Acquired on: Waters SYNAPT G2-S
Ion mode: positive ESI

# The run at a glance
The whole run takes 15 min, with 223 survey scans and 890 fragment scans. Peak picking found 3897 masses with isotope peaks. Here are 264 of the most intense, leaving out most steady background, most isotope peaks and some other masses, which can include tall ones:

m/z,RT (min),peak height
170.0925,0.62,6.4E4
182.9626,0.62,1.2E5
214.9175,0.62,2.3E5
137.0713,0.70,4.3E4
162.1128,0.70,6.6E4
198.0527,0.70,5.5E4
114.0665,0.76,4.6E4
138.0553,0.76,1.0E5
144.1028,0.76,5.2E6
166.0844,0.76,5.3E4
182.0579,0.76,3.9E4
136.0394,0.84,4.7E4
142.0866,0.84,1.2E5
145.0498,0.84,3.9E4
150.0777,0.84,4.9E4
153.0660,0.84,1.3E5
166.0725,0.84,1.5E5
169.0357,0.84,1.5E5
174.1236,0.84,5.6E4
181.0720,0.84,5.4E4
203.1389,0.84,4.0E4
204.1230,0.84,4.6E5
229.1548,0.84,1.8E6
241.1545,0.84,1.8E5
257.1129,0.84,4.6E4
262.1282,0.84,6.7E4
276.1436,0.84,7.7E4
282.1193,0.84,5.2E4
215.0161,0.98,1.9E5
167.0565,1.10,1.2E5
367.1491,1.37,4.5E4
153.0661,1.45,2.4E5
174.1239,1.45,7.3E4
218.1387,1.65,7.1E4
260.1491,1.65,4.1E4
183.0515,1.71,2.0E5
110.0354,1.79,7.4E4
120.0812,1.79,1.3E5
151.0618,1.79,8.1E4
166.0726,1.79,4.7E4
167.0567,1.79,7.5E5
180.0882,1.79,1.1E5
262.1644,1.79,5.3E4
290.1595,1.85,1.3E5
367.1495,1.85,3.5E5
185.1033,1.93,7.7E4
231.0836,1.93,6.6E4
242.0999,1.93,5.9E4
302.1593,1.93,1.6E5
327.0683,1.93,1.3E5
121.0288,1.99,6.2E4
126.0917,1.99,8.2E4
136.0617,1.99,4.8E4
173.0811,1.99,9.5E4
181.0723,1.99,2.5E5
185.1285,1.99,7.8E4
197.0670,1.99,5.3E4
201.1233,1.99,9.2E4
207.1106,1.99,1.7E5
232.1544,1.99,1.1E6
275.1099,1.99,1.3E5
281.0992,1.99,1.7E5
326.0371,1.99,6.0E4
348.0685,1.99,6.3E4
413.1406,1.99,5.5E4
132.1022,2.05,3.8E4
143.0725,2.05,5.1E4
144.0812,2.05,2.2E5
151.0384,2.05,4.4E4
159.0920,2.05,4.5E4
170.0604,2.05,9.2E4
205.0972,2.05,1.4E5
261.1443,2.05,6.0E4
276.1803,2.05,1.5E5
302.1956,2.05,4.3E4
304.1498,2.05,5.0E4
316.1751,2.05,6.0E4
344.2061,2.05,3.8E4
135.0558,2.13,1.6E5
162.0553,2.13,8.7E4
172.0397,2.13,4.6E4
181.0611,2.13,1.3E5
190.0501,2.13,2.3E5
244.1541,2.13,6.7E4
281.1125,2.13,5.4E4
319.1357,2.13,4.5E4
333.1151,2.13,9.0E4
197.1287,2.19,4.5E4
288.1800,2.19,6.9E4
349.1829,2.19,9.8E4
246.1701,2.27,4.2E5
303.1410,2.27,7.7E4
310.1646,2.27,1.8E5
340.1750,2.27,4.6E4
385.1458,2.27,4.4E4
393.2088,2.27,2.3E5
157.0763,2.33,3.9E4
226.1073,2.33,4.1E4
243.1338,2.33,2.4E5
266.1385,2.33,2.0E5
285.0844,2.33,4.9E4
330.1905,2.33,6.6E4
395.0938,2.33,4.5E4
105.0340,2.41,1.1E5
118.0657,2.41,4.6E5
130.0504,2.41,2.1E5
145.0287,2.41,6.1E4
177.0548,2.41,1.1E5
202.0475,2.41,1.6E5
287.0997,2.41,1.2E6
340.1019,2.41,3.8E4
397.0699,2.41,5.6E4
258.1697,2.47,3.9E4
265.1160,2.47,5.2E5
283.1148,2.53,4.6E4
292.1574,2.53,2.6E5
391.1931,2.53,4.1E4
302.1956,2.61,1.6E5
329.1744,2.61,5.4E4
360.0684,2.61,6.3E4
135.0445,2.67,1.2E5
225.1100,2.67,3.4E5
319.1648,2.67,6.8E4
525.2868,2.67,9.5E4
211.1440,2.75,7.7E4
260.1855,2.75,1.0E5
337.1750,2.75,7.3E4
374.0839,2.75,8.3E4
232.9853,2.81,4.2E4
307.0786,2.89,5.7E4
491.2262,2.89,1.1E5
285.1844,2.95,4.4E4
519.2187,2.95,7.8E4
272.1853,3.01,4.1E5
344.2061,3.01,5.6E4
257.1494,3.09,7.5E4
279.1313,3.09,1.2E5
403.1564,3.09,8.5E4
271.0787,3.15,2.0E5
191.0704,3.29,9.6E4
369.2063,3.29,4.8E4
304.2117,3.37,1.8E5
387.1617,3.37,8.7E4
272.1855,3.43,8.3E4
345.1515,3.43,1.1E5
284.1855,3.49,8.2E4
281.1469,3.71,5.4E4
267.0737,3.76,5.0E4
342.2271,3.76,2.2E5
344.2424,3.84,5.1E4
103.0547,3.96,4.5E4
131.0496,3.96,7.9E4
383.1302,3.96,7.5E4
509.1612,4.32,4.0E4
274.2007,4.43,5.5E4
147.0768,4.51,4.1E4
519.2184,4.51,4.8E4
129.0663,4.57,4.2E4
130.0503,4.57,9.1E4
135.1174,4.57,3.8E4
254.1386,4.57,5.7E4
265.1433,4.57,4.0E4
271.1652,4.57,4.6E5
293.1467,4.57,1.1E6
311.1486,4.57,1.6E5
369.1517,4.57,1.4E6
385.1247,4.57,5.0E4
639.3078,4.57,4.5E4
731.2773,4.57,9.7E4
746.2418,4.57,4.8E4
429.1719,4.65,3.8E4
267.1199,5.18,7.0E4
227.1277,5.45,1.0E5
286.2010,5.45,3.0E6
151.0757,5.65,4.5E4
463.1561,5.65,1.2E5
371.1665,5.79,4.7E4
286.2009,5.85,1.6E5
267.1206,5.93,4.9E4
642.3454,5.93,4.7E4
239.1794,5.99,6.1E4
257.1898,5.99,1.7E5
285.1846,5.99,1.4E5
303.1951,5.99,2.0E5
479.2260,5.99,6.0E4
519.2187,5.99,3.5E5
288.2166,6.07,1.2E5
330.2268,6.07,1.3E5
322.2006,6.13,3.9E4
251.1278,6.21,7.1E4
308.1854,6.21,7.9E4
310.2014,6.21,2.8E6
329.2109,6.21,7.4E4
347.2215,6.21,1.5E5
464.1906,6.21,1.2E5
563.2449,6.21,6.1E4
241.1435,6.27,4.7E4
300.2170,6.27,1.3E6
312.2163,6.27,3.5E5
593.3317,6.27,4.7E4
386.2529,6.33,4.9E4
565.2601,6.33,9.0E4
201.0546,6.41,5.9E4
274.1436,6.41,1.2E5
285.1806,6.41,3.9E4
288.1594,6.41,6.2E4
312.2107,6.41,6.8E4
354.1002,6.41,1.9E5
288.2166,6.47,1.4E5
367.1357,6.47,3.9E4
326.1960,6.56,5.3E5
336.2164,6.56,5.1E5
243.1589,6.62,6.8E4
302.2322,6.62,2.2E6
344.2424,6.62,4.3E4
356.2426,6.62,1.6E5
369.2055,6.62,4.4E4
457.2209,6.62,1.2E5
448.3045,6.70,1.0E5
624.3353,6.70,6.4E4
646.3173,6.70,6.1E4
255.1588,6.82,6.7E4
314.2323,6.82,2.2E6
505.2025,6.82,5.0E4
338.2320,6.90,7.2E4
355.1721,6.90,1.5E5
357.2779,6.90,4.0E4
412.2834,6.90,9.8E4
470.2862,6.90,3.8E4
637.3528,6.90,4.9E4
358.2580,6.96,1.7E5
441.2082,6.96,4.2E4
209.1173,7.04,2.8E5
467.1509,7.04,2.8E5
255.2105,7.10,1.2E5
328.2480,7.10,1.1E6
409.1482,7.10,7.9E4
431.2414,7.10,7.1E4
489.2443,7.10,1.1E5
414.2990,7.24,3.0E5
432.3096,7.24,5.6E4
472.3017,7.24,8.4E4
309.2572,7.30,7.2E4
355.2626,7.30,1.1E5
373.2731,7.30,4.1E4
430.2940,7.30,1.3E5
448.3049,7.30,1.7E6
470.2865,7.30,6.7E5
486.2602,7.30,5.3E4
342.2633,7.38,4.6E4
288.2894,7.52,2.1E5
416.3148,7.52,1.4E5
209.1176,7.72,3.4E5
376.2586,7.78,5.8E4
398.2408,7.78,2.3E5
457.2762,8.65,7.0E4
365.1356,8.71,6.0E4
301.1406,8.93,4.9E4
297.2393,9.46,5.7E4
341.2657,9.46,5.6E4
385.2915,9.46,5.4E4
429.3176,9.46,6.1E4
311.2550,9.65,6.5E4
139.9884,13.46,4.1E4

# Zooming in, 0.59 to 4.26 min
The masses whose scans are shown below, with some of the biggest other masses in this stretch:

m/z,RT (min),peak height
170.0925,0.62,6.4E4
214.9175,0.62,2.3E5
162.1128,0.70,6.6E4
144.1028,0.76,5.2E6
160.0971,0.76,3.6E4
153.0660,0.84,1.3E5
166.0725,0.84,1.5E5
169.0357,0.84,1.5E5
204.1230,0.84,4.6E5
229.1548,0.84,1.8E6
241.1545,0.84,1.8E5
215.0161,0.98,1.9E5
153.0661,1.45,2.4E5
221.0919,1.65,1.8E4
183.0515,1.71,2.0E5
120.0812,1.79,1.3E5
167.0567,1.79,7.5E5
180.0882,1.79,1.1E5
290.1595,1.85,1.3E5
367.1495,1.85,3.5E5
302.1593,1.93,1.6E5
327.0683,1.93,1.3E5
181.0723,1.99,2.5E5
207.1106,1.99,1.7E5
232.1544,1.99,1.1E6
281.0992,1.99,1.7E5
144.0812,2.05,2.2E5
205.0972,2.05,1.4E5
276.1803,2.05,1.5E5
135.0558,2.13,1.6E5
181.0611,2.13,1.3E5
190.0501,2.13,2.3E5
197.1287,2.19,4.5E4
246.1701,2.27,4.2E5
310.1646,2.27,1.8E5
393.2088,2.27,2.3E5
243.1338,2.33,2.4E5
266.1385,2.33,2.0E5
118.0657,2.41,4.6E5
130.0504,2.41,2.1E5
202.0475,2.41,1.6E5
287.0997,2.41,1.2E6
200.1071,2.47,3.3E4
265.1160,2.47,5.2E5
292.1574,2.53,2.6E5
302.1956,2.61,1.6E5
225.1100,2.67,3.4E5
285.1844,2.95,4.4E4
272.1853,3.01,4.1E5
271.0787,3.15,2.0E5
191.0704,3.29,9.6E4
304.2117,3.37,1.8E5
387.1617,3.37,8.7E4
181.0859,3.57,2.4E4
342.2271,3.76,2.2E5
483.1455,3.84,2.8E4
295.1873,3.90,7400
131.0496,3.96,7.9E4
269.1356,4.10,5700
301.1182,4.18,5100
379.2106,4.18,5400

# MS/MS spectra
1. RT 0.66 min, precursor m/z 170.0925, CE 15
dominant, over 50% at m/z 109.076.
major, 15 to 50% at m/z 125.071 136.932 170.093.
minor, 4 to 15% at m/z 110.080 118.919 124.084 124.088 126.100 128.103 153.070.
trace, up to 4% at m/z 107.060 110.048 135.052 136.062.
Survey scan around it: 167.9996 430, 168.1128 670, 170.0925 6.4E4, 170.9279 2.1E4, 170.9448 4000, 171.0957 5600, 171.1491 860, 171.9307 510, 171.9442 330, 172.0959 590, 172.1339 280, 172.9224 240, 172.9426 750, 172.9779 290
C7H12N3O2+; most likely C7H11N3O2 as [M+H]+. No structure assigned. Class: Carboxylic acids and derivatives.
Peak formulas, by exact mass: 170.093 precursor; 125.071 C6H9N2O+ loss of CH3NO; 124.088 C6H10N3+ loss of CH2O2; 109.076 C6H9N2+ loss of CH3NO2
Structure candidates for C7H11N3O2 [M+H]+, most likely first: 1-Methyl-L-histidine, Cn1cnc(CC(N)C(=O)O)c1 25%; 3-methylhistidine, Cn1cncc1CC(N)C(=O)O 11%; none of these 64%

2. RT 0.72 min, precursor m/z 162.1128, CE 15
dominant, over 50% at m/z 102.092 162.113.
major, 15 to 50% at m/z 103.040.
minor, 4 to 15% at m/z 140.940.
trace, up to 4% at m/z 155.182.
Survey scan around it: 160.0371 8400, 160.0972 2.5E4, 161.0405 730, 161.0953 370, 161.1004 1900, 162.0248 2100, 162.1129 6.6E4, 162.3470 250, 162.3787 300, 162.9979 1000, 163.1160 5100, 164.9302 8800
Ion formula C7H16NO3+; adduct and structure open.
Peak formulas, by exact mass: 162.113 precursor; 103.040 C4H7O3+ loss of C3H9N; 102.092 C5H12NO+ loss of C2H4O2

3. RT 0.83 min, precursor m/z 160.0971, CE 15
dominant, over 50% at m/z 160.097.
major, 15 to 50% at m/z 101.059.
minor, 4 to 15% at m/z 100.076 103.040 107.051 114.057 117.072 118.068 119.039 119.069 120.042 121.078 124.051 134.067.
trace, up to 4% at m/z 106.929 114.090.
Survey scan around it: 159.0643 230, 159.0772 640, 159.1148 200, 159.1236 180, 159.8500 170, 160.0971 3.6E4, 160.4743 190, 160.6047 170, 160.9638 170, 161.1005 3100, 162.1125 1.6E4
Ion formula C7H14NO3+; adduct and structure open.
Peak formulas, by exact mass: 160.097 precursor; 119.069 C5H11O3+ loss of C2H3N; 114.090 C6H12NO+ loss of CH2O2; 103.040 C4H7O3+ loss of C3H7N; 101.059 C5H9O2+ loss of C2H5NO; 100.076 C5H10NO+ loss of C2H4O2

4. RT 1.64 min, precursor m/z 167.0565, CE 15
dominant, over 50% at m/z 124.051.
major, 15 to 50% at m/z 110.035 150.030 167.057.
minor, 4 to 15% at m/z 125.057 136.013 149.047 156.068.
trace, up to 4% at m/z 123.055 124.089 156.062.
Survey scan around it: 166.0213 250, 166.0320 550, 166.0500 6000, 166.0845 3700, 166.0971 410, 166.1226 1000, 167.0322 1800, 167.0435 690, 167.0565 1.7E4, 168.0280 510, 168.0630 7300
C6H7N4O2+; most likely C6H6N4O2 as [M+H]+. No structure assigned. Class: Imidazopyrimidines.
Peak formulas, by exact mass: 167.057 precursor; 150.030 C6H4N3O2+ loss of NH3; 149.047 C6H5N4O+ loss of H2O; 124.051 C5H6N3O+ loss of HNCO; 110.035 C4H4N3O+ loss of C2H3NO
Structure candidates for C6H6N4O2 [M+H]+, most likely first: 7-methylxanthine, Cn1cnc2nc(O)nc(O)c21 47%; 3-Methylxanthine, Cn1c(=O)[nH]c(=O)c2[nH]cnc21 7%; 9-Methylxanthine, Cn1cnc2c(=O)[nH]c(=O)[nH]c21 4%; none of these 42%

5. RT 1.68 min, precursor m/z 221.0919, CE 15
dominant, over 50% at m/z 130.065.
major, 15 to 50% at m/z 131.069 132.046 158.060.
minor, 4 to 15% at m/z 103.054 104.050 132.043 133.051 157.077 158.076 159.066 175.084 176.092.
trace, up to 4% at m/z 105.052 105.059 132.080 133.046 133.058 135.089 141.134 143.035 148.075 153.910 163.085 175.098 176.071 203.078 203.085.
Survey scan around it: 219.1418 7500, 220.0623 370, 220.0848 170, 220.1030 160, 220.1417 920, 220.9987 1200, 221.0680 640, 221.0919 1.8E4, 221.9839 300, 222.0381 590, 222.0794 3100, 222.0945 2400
C11H13N2O3+; most likely C11H12N2O3 as [M+H]+. No structure assigned. Class: Indoles and derivatives.
Peak formulas, by exact mass: 158.060 C10H8NO+ loss of CH5NO2; 157.077 C10H9N2+ loss of CH2O2 + H2O; 130.065 C9H8N+ loss of C2H5NO3; 104.050 C7H6N+; 103.054 C8H7+
Structure candidates for C11H12N2O3 [M+H]+, most likely first: Oxindolylalanine, NC(CC1C(=O)Nc2ccccc21)C(=O)O 40%; 2-amino-3-(3-hydroxyindol-3-yl)propanoic acid, NC(CC1(O)C=Nc2ccccc21)C(=O)O 4%; none of these 56%

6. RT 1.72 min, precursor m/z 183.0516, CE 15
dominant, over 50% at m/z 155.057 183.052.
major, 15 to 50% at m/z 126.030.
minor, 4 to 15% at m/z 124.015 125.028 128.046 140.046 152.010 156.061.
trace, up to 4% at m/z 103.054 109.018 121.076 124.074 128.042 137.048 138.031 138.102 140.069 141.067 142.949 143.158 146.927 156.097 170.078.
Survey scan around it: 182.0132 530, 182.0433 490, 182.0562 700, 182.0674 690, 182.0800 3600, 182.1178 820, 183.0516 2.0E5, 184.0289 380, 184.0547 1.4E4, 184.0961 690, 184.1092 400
C6H7N4O3+; most likely C6H6N4O3 as [M+H]+. No structure assigned. Class: Imidazopyrimidines.
Peak formulas, by exact mass: 183.052 precursor; 155.057 C5H7N4O2+ loss of CO; 140.046 C5H6N3O2+ loss of HNCO; 128.046 C4H6N3O2+ loss of C2HNO; 126.030 C4H4N3O2+ loss of C2H3NO; 124.015 C4H2N3O2+ loss of C2H5NO
Structure candidates for C6H6N4O3 [M+H]+, most likely first: 1-methyluric acid, Cn1c(=O)[nH]c2[nH]c(=O)[nH]c2c1=O 36%; 3-methyl-4,9-dihydropurine-2,6,8-trione, CN1C(=O)NC(=O)C2=NC(=O)NC21 28%; CN1C(=O)NC(=N)C(=NC=O)C1=O 17%; 2-methoxy-7,9-dihydro-1H-purine-6,8-dione, COc1nc2[nH]c(=O)[nH]c2c(=O)[nH]1 8%; none of these 11%

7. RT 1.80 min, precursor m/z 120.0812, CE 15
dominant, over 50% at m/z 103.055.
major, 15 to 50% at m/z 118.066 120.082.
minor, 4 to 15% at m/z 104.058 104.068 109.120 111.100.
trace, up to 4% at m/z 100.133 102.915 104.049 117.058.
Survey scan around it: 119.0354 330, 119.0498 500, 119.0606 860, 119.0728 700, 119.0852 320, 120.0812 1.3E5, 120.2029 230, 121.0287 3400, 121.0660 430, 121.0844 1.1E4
Ion formula C8H10N+; adduct and structure open.
Peak formulas, by exact mass: 120.082 precursor; 103.055 C8H7+ loss of NH3

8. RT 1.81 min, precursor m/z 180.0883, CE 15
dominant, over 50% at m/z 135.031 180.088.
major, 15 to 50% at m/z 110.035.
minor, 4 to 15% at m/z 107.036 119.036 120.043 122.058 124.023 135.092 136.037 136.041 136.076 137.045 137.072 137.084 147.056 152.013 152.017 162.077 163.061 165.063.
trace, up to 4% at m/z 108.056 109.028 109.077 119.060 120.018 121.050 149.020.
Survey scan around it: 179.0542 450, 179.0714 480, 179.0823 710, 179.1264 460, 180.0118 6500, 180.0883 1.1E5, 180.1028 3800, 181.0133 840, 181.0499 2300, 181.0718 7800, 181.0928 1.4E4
C7H10N5O+; most likely C7H9N5O as [M+H]+. No structure assigned.
Peak formulas, by exact mass: 180.088 precursor; 163.061 C7H7N4O+ loss of NH3; 162.077 C7H8N5+ loss of H2O; 137.045 C5H5N4O+ loss of C2H5N; 135.031 C5H3N4O+ loss of C2H7N; 119.036 C5H3N4+ loss of C2H7NO; 110.035 C4H4N3O+ loss of C3H6N2; 109.077 C6H9N2+ loss of CHN3O; 107.036 C4H3N4+ loss of C3H7NO
Structure candidates for C7H9N5O [M+H]+, most likely first: CN(C)c1nc2nc[nH]c2c(=O)[nH]1 26%; 8-(dimethylamino)-3,7-dihydropurin-2-one, CN(C)c1nc2[nH]c(=O)ncc2[nH]1 3%; none of these 71%

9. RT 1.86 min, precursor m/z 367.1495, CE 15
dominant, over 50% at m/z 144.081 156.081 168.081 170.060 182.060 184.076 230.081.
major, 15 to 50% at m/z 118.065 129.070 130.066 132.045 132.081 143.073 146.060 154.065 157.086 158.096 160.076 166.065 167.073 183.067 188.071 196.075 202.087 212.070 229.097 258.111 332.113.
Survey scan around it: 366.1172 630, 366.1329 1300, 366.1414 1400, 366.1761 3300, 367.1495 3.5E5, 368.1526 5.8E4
C17H22N2O7, [M+H]+: 1-beta-D-Glucopyranosyl-L-tryptophan or an isomer (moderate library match). NC(Cc1cn(C2OC(CO)C(O)C(O)C2O)c2ccccc12)C(=O)O. Compound class: Nucleosides, nucleotides, and analogues / Nucleoside and nucleotide analogues.
Peak formulas, by exact mass: 332.113 C17H18NO6+ loss of H2O + NH3; 230.081 C13H12NO3+; 229.097 C13H13N2O2+; 202.087 C12H12NO2+; 196.075 C13H10NO+; 188.071 C11H10NO2+; 184.076 C12H10NO+; 182.060 C12H8NO+; 170.060 C11H8NO+; 168.081 C12H10N+; 166.065 C12H8N+; 160.076 C10H10NO+; 158.096 C11H12N+; 156.081 C11H10N+; 146.060 C9H8NO+; 144.081 C10H10N+; 132.081 C9H10N+; 130.066 C9H8N+; 129.070 C10H9+; 118.065 C8H8N+

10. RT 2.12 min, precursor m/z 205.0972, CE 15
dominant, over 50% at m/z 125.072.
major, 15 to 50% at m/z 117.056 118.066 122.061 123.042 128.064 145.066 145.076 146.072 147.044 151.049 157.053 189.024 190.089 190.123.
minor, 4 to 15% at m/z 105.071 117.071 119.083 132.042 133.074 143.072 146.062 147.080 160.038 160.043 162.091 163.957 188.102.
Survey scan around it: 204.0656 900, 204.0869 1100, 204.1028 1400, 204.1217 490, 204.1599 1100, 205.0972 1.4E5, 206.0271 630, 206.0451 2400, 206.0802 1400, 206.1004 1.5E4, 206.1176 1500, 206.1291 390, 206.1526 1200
Ion formula C11H13N2O2+; adduct and structure open.
Peak formulas, by exact mass: 162.091 C10H12NO+ loss of HNCO; 151.049 C7H7N2O2+ loss of C4H6; 147.080 C10H11O+ loss of CH2N2O; 147.044 C9H7O2+ loss of C2H6N2; 145.076 C9H9N2+ loss of C2H4O2; 145.066 C10H9O+ loss of CH4N2O; 125.072 C6H9N2O+ loss of C5H4O; 122.061 C7H8NO+ loss of C4H5NO; 118.066 C8H8N+ loss of C3H5NO2; 117.071 C9H9+ loss of C2H4N2O2; 105.071 C8H9+

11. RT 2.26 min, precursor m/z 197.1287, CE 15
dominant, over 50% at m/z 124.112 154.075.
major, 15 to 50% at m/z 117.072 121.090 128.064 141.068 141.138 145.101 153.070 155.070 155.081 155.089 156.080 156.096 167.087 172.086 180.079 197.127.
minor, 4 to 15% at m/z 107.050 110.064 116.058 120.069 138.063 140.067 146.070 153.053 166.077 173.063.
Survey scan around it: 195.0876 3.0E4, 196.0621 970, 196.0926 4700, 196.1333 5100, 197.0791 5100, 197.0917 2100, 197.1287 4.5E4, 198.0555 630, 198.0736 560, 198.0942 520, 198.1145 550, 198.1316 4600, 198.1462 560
Tentative composition C10H17N2O2+. Much of the strong signal is not assigned to this ion.

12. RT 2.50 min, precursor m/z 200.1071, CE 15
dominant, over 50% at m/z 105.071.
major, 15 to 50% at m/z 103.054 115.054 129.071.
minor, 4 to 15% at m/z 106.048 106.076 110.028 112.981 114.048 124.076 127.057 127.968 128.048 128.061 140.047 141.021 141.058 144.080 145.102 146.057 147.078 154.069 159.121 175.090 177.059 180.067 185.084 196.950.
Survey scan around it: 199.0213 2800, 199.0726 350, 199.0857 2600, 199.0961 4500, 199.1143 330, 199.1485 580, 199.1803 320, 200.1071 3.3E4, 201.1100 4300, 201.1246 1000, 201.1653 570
Tentative composition C13H14NO+.
Peak formulas, by exact mass: 145.102 C11H13+ loss of C2HNO; 144.080 C10H10N+ loss of C3H4O; 129.071 C10H9+ loss of C3H5NO; 128.048 C9H6N+ loss of C4H8O; 124.076 C7H10NO+ loss of C6H4; 115.054 C9H7+ loss of C4H7NO; 105.071 C8H9+ loss of C5H5NO; 103.054 C8H7+ loss of C5H7NO

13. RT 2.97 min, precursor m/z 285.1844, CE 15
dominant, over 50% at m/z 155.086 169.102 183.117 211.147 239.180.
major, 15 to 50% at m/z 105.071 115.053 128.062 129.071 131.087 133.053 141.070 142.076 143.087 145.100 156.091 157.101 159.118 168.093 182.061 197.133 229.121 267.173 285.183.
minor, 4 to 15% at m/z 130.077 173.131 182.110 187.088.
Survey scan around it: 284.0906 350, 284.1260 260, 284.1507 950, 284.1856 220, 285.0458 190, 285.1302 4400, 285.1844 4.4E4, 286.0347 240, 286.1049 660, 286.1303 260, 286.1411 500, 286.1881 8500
Ion formula C19H25O2+; adduct and structure open.
Peak formulas, by exact mass: 285.183 precursor; 267.173 C19H23O+ loss of H2O; 239.180 C18H23+ loss of CH2O2; 229.121 C15H17O2+ loss of C4H8; 211.147 C16H19+ loss of C3H6O2; 197.133 C15H17+ loss of C4H8O2; 183.117 C14H15+; 169.102 C13H13+; 159.118 C12H15+; 157.101 C12H13+; 155.086 C12H11+; 143.087 C11H11+; 141.070 C11H9+; 131.087 C10H11+; 129.071 C10H9+; 115.053 C9H7+; 105.071 C8H9+

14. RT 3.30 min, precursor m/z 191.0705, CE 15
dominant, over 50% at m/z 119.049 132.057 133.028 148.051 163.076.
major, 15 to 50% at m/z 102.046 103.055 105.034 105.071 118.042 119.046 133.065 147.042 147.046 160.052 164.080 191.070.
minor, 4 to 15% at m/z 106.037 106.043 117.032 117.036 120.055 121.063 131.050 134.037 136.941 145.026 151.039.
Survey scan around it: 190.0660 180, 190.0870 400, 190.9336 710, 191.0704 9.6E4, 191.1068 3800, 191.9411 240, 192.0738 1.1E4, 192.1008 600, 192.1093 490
Ion formula C11H11O3+; adduct and structure open.
Peak formulas, by exact mass: 191.070 precursor; 163.076 C10H11O2+ loss of CO; 151.039 C8H7O3+ loss of C3H4; 133.065 C9H9O+ loss of C2H2O2; 133.028 C8H5O2+ loss of C3H6O; 131.050 C9H7O+ loss of C2H4O2; 119.049 C8H7O+ loss of C3H4O2; 117.032 C8H5O+ loss of C3H6O2; 105.071 C8H9+ loss of C3H2O3; 105.034 C7H5O+ loss of C4H6O2; 103.055 C8H7+ loss of C3H4O3

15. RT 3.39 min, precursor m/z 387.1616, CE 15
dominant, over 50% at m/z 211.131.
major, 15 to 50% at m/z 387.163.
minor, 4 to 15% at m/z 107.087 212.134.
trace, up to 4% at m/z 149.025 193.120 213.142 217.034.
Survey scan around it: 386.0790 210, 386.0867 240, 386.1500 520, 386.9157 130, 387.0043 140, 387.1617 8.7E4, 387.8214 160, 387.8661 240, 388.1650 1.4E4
C16H28NaO9+; most likely C16H28O9 as [M+Na]+. No structure assigned.
Peak formulas, by exact mass: 387.163 precursor; 211.131 C10H20NaO3+; 107.087 C8H11+

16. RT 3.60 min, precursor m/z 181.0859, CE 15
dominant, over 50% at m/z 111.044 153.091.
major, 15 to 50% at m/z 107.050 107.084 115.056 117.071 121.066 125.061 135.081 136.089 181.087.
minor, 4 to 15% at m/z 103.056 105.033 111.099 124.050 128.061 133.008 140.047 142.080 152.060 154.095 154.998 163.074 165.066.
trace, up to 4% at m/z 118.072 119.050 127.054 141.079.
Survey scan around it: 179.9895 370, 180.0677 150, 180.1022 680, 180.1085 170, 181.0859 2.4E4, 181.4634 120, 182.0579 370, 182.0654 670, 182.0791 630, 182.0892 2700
C10H13O3+; most likely C10H12O3 as [M+H]+. No structure assigned.
Peak formulas, by exact mass: 181.087 precursor; 163.074 C10H11O2+ loss of H2O; 153.091 C9H13O2+ loss of CO; 135.081 C9H11O+ loss of CH2O2; 125.061 C7H9O2+ loss of C3H4O; 121.066 C8H9O+ loss of C2H4O2; 117.071 C9H9+ loss of CH2O2 + H2O; 115.056 C9H7+; 111.044 C6H7O2+ loss of C4H6O; 107.050 C7H7O+ loss of C3H6O2; 105.033 C7H5O+ loss of C3H8O2

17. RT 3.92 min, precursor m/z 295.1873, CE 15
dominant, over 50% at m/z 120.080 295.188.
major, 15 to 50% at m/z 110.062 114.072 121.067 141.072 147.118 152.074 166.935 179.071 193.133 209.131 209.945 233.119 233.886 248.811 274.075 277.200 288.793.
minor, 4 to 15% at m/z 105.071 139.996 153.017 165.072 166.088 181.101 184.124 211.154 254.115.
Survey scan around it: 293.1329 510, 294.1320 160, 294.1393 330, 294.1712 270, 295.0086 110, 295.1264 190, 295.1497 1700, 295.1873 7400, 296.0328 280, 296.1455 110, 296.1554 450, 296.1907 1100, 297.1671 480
No annotation.

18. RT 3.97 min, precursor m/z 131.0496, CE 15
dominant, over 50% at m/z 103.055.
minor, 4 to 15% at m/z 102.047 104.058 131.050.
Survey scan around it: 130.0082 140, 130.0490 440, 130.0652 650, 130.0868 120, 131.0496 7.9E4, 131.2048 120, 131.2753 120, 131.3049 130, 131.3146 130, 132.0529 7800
Ion formula C9H7O+; adduct and structure open.
Peak formulas, by exact mass: 131.050 precursor; 103.055 C8H7+ loss of CO
Structure candidates for C9H8O2 [M+H-H2O]+, most likely first: Cinnamic acid, O=C(O)C=Cc1ccccc1 20%; none of these 80%

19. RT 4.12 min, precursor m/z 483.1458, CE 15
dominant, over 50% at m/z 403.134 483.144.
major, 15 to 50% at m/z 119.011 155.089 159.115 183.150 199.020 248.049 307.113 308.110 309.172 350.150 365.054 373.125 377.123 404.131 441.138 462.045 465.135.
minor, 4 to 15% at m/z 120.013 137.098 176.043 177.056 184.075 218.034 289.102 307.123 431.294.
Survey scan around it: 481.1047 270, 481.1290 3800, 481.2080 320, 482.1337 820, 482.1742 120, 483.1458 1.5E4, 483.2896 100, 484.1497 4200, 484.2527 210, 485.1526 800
Neutral losses: H2O to 465.135, C2H2O to 441.138, C6H8O6 to 307.113.

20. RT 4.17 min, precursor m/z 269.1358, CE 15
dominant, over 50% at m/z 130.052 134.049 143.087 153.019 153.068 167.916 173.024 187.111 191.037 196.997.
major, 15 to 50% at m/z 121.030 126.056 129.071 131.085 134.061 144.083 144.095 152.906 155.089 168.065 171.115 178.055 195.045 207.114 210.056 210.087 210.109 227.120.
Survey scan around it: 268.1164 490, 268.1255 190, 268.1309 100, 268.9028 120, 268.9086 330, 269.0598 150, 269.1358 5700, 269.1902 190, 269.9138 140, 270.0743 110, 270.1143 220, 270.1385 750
Unknown.

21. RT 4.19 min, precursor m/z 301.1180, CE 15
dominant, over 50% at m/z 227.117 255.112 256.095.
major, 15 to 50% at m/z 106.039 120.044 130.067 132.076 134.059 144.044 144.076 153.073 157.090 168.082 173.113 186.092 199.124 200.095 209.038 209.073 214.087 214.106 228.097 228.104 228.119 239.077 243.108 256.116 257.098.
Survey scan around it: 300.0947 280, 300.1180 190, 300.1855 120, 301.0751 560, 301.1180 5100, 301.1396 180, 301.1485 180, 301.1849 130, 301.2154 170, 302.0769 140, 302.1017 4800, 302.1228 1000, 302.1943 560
Tentative composition C16H17N2O4+.
Peak formulas, by exact mass: 256.095 C15H14NO3+ loss of CH3NO; 255.112 C15H15N2O2+ loss of CH2O2; 228.104 C14H14NO2+ loss of C2H3NO2; 227.117 C14H15N2O+ loss of C2H2O3; 214.087 C13H12NO2+ loss of C3H5NO2; 209.073 C13H9N2O+ loss of C3H8O3; 199.124 C13H15N2+; 186.092 C12H12NO+; 168.082 C12H10N+; 144.044 C9H6NO+; 120.044 C7H6NO+

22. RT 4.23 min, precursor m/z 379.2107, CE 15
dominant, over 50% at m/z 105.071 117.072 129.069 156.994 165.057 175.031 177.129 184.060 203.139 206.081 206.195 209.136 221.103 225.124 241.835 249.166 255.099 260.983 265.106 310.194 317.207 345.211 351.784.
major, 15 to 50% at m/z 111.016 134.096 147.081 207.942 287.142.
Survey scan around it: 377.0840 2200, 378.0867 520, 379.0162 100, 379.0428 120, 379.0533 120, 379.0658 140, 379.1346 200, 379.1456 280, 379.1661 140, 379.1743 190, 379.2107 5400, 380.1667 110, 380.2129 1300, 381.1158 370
Tentative composition C21H31O6+. A better scan would help confirm this. Much of the strong signal is not assigned to this ion.

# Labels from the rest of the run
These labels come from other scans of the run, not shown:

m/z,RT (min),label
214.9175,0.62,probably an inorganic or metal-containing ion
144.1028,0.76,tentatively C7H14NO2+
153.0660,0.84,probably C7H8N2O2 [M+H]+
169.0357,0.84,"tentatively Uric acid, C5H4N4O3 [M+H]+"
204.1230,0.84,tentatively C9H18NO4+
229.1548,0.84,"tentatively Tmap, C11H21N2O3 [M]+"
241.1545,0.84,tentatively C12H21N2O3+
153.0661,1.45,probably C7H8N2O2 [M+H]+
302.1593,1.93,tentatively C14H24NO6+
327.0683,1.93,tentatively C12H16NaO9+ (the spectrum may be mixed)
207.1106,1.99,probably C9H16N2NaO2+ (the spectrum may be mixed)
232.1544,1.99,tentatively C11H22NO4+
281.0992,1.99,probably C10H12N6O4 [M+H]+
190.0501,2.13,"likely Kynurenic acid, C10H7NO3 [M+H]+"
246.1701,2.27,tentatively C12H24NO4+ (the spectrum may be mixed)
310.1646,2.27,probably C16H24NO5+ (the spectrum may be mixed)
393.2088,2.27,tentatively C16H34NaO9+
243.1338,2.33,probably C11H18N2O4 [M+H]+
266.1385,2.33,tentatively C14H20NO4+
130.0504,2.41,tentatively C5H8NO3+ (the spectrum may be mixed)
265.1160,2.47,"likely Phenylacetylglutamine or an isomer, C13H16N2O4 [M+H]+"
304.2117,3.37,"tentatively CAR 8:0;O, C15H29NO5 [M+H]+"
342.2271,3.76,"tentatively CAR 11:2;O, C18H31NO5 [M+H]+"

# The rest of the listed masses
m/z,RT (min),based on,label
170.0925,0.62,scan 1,probably C7H11N3O2 [M+H]+
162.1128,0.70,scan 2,C7H16NO3+
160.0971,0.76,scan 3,C7H14NO3+
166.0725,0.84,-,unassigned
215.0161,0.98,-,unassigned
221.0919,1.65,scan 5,probably C11H12N2O3 [M+H]+
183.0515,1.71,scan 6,probably C6H6N4O3 [M+H]+
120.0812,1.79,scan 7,C8H10N+
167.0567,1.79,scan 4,probably C6H6N4O2 [M+H]+
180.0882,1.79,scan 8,probably C7H9N5O [M+H]+
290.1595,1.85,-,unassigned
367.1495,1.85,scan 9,"tentatively 1-beta-D-Glucopyranosyl-L-tryptophan or an isomer, C17H22N2O7 [M+H]+"
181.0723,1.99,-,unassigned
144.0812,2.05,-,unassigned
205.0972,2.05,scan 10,C11H13N2O2+
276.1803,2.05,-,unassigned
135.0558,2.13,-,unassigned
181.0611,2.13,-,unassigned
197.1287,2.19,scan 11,tentatively C10H17N2O2+ (the spectrum may be mixed)
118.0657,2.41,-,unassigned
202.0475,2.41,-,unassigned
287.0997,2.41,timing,probably [M+Na]+ of the molecule that gives 265.1160 (likely Phenylacetylglutamine or an isomer)
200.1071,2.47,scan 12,tentatively C13H14NO+
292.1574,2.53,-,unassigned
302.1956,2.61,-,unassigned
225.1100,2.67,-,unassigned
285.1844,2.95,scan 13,C19H25O2+
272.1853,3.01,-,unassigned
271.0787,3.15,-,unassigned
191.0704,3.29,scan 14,C11H11O3+
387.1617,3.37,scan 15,probably C16H28O9 [M+Na]+
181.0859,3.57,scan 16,probably C10H12O3 [M+H]+
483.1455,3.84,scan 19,unassigned
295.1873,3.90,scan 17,unassigned
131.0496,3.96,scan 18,C9H7O+
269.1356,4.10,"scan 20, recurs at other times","unassigned (perhaps background, or a peak's tail)"
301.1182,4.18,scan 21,tentatively C16H17N2O4+
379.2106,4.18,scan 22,tentatively C21H31O6+ (the spectrum may be mixed)

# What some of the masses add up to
- At 2.47 min, 2 masses probably come from one molecule, likely Phenylacetylglutamine or an isomer (C13H16N2O4): 265.1160 [M+H]+ and 287.0997 [M+Na]+.